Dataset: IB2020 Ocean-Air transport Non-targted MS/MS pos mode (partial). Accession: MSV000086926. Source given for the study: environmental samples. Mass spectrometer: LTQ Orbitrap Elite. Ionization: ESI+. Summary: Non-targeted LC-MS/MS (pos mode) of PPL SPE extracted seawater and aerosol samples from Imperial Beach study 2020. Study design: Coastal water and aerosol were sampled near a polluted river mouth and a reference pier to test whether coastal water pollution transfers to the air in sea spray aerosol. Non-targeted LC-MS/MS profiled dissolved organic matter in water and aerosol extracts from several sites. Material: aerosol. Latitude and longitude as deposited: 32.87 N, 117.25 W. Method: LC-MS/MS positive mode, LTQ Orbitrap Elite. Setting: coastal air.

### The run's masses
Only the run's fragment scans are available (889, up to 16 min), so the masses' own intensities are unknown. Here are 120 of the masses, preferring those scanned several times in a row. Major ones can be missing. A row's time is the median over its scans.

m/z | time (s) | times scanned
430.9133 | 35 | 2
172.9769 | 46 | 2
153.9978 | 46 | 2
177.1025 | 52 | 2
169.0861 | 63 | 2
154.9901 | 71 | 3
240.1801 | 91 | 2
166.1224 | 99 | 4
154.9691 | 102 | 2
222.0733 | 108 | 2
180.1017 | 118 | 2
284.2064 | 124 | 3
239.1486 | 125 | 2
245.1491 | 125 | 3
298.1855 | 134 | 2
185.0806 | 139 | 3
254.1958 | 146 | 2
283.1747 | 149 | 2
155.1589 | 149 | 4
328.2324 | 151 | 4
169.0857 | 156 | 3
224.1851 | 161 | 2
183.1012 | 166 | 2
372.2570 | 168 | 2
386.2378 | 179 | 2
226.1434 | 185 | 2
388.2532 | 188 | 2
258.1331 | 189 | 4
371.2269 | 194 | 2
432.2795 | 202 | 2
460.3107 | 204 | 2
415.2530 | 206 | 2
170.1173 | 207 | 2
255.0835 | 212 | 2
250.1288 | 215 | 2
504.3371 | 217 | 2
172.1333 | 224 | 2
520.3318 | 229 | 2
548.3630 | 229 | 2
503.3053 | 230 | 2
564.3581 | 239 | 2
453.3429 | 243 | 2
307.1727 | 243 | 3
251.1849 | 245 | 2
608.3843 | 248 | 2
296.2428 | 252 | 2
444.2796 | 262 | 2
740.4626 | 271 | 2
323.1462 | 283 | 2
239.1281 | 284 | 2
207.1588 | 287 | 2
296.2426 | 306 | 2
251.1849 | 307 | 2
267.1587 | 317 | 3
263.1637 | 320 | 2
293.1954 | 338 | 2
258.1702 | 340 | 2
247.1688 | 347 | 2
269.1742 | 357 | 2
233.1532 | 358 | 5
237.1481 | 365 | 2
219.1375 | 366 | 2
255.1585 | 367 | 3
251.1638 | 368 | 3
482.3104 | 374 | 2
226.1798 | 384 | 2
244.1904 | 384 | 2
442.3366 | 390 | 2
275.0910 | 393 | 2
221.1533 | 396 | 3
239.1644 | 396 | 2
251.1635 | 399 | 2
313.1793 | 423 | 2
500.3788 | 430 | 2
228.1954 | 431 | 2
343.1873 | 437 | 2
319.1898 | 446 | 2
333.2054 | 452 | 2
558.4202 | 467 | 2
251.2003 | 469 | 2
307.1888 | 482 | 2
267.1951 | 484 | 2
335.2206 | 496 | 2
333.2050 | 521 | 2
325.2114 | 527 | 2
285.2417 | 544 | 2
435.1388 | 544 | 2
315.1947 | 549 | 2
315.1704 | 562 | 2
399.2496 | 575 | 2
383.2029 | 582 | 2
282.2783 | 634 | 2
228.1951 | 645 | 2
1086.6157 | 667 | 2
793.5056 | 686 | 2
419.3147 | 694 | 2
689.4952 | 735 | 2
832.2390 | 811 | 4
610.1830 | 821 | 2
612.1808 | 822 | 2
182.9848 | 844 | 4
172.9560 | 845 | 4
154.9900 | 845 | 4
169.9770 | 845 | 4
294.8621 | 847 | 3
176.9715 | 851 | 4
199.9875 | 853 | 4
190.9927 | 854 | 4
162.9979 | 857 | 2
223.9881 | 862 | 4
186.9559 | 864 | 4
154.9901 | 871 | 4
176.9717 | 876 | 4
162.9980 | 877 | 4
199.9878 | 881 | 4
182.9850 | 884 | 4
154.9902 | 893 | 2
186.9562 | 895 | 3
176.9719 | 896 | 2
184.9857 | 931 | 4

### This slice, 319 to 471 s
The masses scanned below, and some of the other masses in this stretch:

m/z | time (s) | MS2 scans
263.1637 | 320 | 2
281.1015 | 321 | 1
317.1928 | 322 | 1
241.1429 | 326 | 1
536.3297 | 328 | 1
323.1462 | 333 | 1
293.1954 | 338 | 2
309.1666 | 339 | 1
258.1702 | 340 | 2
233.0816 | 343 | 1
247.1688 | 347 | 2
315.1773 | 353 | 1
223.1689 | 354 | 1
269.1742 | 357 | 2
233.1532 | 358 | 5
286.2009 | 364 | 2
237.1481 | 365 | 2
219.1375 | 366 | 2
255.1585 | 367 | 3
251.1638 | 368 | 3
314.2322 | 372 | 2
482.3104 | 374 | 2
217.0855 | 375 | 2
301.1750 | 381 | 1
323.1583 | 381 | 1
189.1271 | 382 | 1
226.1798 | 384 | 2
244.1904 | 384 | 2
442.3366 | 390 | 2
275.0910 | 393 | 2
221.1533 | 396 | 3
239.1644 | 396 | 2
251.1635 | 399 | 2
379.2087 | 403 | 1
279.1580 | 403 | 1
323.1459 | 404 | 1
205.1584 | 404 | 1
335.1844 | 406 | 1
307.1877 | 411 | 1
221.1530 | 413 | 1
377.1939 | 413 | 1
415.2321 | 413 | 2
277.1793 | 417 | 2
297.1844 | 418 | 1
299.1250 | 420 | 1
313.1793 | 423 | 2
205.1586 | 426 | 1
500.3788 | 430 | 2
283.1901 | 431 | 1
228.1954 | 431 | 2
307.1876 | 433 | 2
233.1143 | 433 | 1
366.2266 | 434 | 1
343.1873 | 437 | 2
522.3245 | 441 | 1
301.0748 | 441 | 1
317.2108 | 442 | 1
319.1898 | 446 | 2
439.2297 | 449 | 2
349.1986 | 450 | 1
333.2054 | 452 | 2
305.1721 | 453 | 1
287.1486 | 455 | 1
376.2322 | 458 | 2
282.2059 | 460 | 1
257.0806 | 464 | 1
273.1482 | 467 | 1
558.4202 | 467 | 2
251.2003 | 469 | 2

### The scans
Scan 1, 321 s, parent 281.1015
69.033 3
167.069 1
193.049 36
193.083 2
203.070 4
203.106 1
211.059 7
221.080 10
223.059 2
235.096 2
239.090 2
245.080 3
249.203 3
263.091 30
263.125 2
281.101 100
Ion C14H17O6+, likely [M+H]+ of C14H16O6; structure open.
Peak assignments: 69.033 C4H5O+ | 167.069 C9H11O3+ | 193.049 C10H9O4+ loss of C4H8O2 | 203.070 C12H11O3+ loss of C2H6O3 | 211.059 C10H11O5+ loss of C4H6O | 221.080 C12H13O4+ loss of C2H4O2 | 223.059 C11H11O5+ loss of C3H6O | 235.096 C13H15O4+ loss of CH2O2 | 239.090 C12H15O5+ loss of C2H2O | 245.080 C14H13O4+ loss of 2 H2O | 263.091 C14H15O5+ loss of H2O | 281.101 C14H17O6+ precursor

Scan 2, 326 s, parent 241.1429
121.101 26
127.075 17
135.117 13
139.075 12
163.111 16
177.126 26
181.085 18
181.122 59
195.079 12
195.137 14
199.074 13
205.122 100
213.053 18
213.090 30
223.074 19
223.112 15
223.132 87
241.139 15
Ion C13H21O4+, likely [M+H]+ of C13H20O4; structure open.
Peak assignments: 121.101 C9H13+ | 127.075 C7H11O2+ | 135.117 C10H15+ | 139.075 C8H11O2+ | 163.111 C11H15O+ loss of C2H6O3 | 177.126 C12H17O+ loss of CH2O2 + H2O | 181.085 C10H13O3+ loss of C3H8O | 181.122 C11H17O2+ loss of C2H4O2 | 195.137 C12H19O2+ loss of CH2O2 | 205.122 C13H17O2+ loss of 2 H2O | 223.132 C13H19O3+ loss of H2O

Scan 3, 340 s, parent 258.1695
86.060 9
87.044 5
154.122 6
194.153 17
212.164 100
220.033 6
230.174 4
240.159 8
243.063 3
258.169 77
Composition C13H24NO4+; not identified further. Class: Carboxylic acids and derivatives.
Peak assignments: 86.060 C4H8NO+ | 87.044 C4H7O2+ | 154.122 C9H16NO+ | 194.153 C12H20NO+ loss of CH2O2 + H2O | 212.164 C12H22NO2+ loss of CH2O2 | 240.159 C13H22NO3+ loss of H2O | 258.169 C13H24NO4+ precursor

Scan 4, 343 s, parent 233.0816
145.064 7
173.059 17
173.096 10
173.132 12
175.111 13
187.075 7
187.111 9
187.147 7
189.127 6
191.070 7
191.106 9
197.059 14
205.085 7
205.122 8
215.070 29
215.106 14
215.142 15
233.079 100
Precursor loses 2 H2O to 197.059, CH2O2 to 187.075.

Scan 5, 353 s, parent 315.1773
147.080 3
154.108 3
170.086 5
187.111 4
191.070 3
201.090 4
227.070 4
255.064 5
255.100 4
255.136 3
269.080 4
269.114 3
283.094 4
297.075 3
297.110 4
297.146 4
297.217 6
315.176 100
Low-mass fragments fit 154.108 C6H12N5+.

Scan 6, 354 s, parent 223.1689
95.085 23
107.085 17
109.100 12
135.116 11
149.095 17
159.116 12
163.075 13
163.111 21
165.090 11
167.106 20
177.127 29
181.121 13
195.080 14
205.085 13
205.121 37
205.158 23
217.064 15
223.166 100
Precursor loses H2O to 205.158, C3H6 to 181.121, C2H6O to 177.127, C4H8 to 167.106. Low-mass fragments fit 163.111 C11H15O+, 149.095 C10H13O+, 135.116 C10H15+, 109.100 C8H13+, 107.085 C8H11+, 95.085 C7H11+.

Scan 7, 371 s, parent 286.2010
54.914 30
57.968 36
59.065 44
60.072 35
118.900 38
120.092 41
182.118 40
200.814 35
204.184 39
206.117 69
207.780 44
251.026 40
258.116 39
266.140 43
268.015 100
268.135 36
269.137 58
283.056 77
Composition C15H28NO4+; not identified further. A better scan would help confirm this.

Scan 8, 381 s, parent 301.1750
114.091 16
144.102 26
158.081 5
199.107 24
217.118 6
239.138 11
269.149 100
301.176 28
Composition C14H25N2O5+; not identified further.
Peak assignments: 114.091 C6H12NO+ | 144.102 C7H14NO2+ | 158.081 C7H12NO3+ | 199.107 C9H15N2O3+ | 217.118 C9H17N2O4+ loss of C5H8O | 239.138 C12H19N2O3+ loss of C2H6O2 | 269.149 C13H21N2O4+ loss of CH4O | 301.176 C14H25N2O5+ precursor

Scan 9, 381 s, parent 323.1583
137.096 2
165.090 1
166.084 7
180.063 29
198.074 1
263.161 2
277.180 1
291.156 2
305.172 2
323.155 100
Composition C14H24N2NaO5+; not identified further. This ion alone may not settle the call.
Peak assignments: 137.096 C9H13O+ | 166.084 C7H13NNaO2+ | 180.063 C7H11NNaO3+ | 323.155 C14H24N2NaO5+ precursor

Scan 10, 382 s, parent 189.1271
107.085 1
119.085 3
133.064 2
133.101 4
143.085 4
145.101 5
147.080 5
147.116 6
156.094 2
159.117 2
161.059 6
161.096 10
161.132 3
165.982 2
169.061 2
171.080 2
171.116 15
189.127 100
Composition C13H17O+; not identified further.
Peak assignments: 107.085 C8H11+ loss of C5H6O | 119.085 C9H11+ loss of C4H6O | 133.064 C9H9O+ loss of C4H8 | 133.101 C10H13+ loss of C3H4O | 143.085 C11H11+ loss of C2H6O | 145.101 C11H13+ loss of C2H4O | 147.080 C10H11O+ loss of C3H6 | 147.116 C11H15+ loss of C2H2O | 156.094 C12H12+• | 159.117 C12H15+ loss of CH2O | 161.096 C11H13O+ loss of C2H4 | 161.132 C12H17+ loss of CO | 171.116 C13H15+ loss of H2O | 189.127 C13H17O+ precursor

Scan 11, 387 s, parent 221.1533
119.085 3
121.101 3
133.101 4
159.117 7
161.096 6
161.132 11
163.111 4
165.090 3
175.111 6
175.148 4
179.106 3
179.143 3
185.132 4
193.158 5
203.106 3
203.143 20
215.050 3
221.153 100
Composition C14H21O2+; not identified further.
Peak assignments: 119.085 C9H11+ | 121.101 C9H13+ | 133.101 C10H13+ loss of C4H8O2 | 159.117 C12H15+ loss of C2H6O2 | 161.096 C11H13O+ loss of C3H8O | 161.132 C12H17+ loss of C2H4O2 | 163.111 C11H15O+ loss of C3H6O | 165.090 C10H13O2+ loss of C4H8 | 175.111 C12H15O+ loss of C2H6O | 175.148 C13H19+ loss of CH2O2 | 179.106 C11H15O2+ loss of C3H6 | 179.143 C12H19O+ loss of C2H2O | 185.132 C14H17+ loss of 2 H2O | 193.158 C13H21O+ loss of CO | 203.143 C14H19O+ loss of H2O | 221.153 C14H21O2+ precursor

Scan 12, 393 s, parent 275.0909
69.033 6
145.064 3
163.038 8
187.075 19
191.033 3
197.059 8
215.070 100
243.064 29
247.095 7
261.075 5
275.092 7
Composition C15H15O5+; not identified further.
Peak assignments: 69.033 C4H5O+ | 163.038 C9H7O3+ | 187.075 C12H11O2+ loss of C3H4O3 | 197.059 C13H9O2+ loss of C2H6O3 | 215.070 C13H11O3+ loss of C2H4O2 | 243.064 C14H11O4+ loss of CH4O | 247.095 C14H15O4+ loss of CO | 261.075 C14H13O5+ loss of CH2 | 275.092 C15H15O5+ precursor

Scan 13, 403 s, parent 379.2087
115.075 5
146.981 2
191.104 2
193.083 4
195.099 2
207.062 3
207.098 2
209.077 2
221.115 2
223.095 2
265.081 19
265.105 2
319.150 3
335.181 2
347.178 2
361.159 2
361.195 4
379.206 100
Low-mass fragments fit 115.075 C6H11O2+.

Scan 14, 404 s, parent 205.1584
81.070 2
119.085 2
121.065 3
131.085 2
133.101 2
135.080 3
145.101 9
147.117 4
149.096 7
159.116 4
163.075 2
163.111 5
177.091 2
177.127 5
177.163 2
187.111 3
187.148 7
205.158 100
Composition C14H21O+; not identified further.
Peak assignments: 81.070 C6H9+ | 119.085 C9H11+ loss of C5H10O | 121.065 C8H9O+ loss of C6H12 | 131.085 C10H11+ loss of C4H10O | 133.101 C10H13+ loss of C4H8O | 135.080 C9H11O+ loss of C5H10 | 145.101 C11H13+ loss of C3H8O | 147.117 C11H15+ loss of C3H6O | 149.096 C10H13O+ loss of C4H8 | 159.116 C12H15+ loss of C2H6O | 163.111 C11H15O+ loss of C3H6 | 177.127 C12H17O+ loss of C2H4 | 177.163 C13H21+ loss of CO | 187.148 C14H19+ loss of H2O | 205.158 C14H21O+ precursor

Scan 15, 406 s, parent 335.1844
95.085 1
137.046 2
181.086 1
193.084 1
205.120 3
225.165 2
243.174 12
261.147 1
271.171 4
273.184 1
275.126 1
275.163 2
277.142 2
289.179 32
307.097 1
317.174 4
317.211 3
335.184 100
Ion C19H27O5+, likely [M+H]+ of C19H26O5; structure open.
Peak assignments: 243.174 C17H23O+ loss of C2H4O4 | 261.147 C16H21O3+ loss of C3H6O2 | 273.184 C18H25O2+ loss of CH2O3 | 275.163 C17H23O3+ loss of C2H4O2 | 277.142 C16H21O4+ loss of C3H6O | 289.179 C18H25O3+ loss of CH2O2 | 317.174 C19H25O4+ loss of H2O | 335.184 C19H27O5+ precursor

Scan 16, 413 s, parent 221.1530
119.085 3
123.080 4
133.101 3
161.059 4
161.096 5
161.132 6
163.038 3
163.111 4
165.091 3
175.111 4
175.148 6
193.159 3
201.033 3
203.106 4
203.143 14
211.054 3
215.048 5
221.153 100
Composition C14H21O2+; not identified further.
Peak assignments: 119.085 C9H11+ | 123.080 C8H11O+ loss of C6H10O | 133.101 C10H13+ loss of C4H8O2 | 161.096 C11H13O+ loss of C3H8O | 161.132 C12H17+ loss of C2H4O2 | 163.111 C11H15O+ loss of C3H6O | 165.091 C10H13O2+ loss of C4H8 | 175.111 C12H15O+ loss of C2H6O | 175.148 C13H19+ loss of CH2O2 | 193.159 C13H21O+ loss of CO | 203.143 C14H19O+ loss of H2O | 221.153 C14H21O2+ precursor

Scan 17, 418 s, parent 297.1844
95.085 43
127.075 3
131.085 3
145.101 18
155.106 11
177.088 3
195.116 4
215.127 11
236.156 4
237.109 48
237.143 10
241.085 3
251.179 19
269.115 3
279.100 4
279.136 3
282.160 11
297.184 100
Composition C20H25O2+; not identified further. A better scan would help confirm this.
Peak assignments: 95.085 C7H11+ | 127.075 C7H11O2+ | 131.085 C10H11+ | 145.101 C11H13+ | 155.106 C9H15O2+ | 195.116 C15H15+ | 251.179 C19H23+ loss of CH2O2 | 282.160 C19H22O2+• | 297.184 C20H25O2+ precursor

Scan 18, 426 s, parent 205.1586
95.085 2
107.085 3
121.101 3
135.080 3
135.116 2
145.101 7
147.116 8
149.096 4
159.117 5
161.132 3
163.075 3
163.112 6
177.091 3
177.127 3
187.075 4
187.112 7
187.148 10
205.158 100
Composition C14H21O+; not identified further.
Peak assignments: 95.085 C7H11+ | 107.085 C8H11+ loss of C6H10O | 121.101 C9H13+ loss of C5H8O | 135.080 C9H11O+ loss of C5H10 | 135.116 C10H15+ loss of C4H6O | 145.101 C11H13+ loss of C3H8O | 147.116 C11H15+ loss of C3H6O | 149.096 C10H13O+ loss of C4H8 | 159.117 C12H15+ loss of C2H6O | 161.132 C12H17+ loss of C2H4O | 163.112 C11H15O+ loss of C3H6 | 177.127 C12H17O+ loss of C2H4 | 187.148 C14H19+ loss of H2O | 205.158 C14H21O+ precursor

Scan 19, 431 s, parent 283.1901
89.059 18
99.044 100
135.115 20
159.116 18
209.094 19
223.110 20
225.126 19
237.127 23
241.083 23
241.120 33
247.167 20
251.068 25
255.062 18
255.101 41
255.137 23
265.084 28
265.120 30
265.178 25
Ion C16H27O4+, likely [M+H]+ of C16H26O4; structure open.

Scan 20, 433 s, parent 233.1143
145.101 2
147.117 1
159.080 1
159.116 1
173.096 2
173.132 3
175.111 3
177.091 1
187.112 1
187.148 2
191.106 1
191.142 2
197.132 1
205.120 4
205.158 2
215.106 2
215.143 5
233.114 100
Tentative composition C12H18NaO3+. The call may need more than this one scan.

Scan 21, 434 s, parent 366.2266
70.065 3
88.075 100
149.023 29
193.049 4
Composition C20H32NO5+; not identified further. Class: Benzene and substituted derivatives.
Peak assignments: 88.075 C4H10NO+ | 149.023 C8H5O3+

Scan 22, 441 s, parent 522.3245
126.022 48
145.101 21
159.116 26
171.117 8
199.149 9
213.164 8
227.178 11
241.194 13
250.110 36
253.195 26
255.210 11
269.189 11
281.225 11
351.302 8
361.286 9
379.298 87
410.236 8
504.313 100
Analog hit: Taurocholic acid | CC(CCC(=O)NCCS(=O)(=O)O)C1CCC2C3C(O)CC4CC(O)CCC4(C)C3CC(O)C12C | [M+H-2H2O]+ | delta +42.0470 | +C3H6. Ion formula C29H48NO5S+. Treat the relationship as a lead only.
Peak assignments: 126.022 C2H8NO3S+ | 145.101 C11H13+ | 159.116 C12H15+ | 171.117 C13H15+ | 199.149 C15H19+ | 213.164 C16H21+ | 227.178 C17H23+ | 241.194 C18H25+ | 250.110 C10H20NO4S+ | 253.195 C19H25+ | 255.210 C19H27+ | 269.189 C19H25O+ | 379.298 C27H39O+ | 504.313 C29H46NO4S+ loss of H2O

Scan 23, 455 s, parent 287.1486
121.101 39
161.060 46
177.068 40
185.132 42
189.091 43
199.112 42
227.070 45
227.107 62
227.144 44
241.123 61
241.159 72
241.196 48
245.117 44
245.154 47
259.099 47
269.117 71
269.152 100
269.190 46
Low-mass fragments fit 121.101 C9H13+.

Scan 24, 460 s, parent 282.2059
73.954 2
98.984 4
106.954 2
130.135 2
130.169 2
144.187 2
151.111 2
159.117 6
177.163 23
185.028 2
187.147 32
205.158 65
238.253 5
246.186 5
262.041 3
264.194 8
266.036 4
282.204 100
Composition C16H28NO3+; not identified further.
Peak assignments: 177.163 C13H21+ | 187.147 C14H19+ | 205.158 C14H21O+ loss of C2H7NO2 | 264.194 C16H26NO2+ loss of H2O | 282.204 C16H28NO3+ precursor

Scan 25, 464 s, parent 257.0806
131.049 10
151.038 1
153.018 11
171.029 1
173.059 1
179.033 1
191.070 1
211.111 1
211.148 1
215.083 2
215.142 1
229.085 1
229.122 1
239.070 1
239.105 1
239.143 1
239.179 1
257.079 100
Ion C15H13O4+, likely [M+H]+ of C15H12O4; structure open.
Peak assignments: 131.049 C9H7O+ | 151.038 C8H7O3+ | 153.018 C7H5O4+ | 173.059 C11H9O2+ loss of C4H4O2 | 179.033 C9H7O4+ loss of C6H6 | 191.070 C11H11O3+ loss of C4H2O | 229.085 C14H13O3+ loss of CO | 239.070 C15H11O3+ loss of H2O | 257.079 C15H13O4+ precursor

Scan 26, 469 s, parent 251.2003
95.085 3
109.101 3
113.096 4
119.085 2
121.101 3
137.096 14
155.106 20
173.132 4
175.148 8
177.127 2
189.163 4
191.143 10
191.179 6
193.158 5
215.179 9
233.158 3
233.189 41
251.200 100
Ion C16H27O2+, likely [M+H]+ of C16H26O2; structure open.
Peak assignments: 95.085 C7H11+ | 109.101 C8H13+ | 113.096 C7H13O+ | 119.085 C9H11+ | 121.101 C9H13+ | 137.096 C9H13O+ | 155.106 C9H15O2+ loss of C7H12 | 173.132 C13H17+ | 175.148 C13H19+ loss of C3H8O2 | 177.127 C12H17O+ loss of C4H10O | 189.163 C14H21+ loss of C2H6O2 | 191.143 C13H19O+ loss of C3H8O | 191.179 C14H23+ loss of C2H4O2 | 193.158 C13H21O+ loss of C3H6O | 215.179 C16H23+ loss of 2 H2O | 233.189 C16H25O+ loss of H2O | 251.200 C16H27O2+ precursor

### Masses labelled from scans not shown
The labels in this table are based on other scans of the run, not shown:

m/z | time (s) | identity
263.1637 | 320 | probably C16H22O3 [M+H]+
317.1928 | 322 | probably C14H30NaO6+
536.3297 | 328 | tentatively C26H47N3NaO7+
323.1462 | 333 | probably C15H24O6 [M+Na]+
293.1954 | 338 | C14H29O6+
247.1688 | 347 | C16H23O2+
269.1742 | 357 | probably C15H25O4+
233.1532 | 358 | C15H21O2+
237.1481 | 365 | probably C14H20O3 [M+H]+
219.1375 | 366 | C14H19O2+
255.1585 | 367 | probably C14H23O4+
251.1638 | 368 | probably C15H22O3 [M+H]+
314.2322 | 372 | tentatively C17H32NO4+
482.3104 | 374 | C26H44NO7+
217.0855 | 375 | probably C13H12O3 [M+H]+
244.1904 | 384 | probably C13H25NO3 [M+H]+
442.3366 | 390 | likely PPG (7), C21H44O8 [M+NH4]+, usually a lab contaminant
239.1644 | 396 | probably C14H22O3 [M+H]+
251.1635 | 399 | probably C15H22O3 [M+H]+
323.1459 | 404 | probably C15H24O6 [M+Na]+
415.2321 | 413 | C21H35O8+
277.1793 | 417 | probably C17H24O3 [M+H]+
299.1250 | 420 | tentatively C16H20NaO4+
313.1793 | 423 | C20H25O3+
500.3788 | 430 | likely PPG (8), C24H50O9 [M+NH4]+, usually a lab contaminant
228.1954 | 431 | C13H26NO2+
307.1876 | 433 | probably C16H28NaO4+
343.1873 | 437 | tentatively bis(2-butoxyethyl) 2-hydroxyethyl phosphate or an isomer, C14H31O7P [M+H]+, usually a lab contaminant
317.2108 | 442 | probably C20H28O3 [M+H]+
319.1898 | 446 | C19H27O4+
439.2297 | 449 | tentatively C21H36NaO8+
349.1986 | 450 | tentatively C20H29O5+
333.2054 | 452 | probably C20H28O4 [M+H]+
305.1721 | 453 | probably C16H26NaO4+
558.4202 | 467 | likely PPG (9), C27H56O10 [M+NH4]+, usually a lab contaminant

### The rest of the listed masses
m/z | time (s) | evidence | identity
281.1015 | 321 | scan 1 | probably C14H16O6 [M+H]+
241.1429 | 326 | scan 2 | probably C13H20O4 [M+H]+
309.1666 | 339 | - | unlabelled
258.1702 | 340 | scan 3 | C13H24NO4+
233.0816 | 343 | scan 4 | unlabelled
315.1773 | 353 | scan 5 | unlabelled
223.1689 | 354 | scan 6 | unlabelled
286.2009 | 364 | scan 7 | probably C15H28NO4+
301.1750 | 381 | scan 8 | C14H25N2O5+
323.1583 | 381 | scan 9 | probably C14H24N2NaO5+
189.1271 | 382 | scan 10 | C13H17O+
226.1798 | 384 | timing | probably [M+H-H2O]+ of the molecule that gives 244.1904 (C13H25NO3)
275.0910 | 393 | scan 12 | C15H15O5+
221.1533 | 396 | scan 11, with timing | probably [M+H-H2O]+ of the molecule that gives 239.1644 (C14H22O3)
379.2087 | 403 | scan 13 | unlabelled
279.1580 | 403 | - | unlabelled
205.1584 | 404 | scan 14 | C14H21O+
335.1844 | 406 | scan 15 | probably C19H26O5 [M+H]+
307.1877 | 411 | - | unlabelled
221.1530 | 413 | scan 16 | C14H21O2+
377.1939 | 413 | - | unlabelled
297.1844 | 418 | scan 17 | probably C20H25O2+
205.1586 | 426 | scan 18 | C14H21O+
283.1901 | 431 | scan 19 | probably C16H26O4 [M+H]+
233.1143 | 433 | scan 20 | tentatively C12H18NaO3+
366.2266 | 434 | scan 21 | C20H32NO5+
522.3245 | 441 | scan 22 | C29H48NO5S+
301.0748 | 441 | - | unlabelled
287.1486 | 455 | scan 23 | unlabelled
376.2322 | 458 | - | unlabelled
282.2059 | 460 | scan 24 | C16H28NO3+
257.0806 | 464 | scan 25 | probably C15H12O4 [M+H]+
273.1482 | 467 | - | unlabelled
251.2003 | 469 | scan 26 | probably C16H26O2 [M+H]+

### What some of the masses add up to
- At 384 s, 2 masses probably come from one molecule, C13H25NO3: 244.1904 [M+H]+ and 226.1798 [M+H-H2O]+.
- At 396 s, 2 masses probably come from one molecule, C14H22O3: 239.1644 [M+H]+ and 221.1533 [M+H-H2O]+.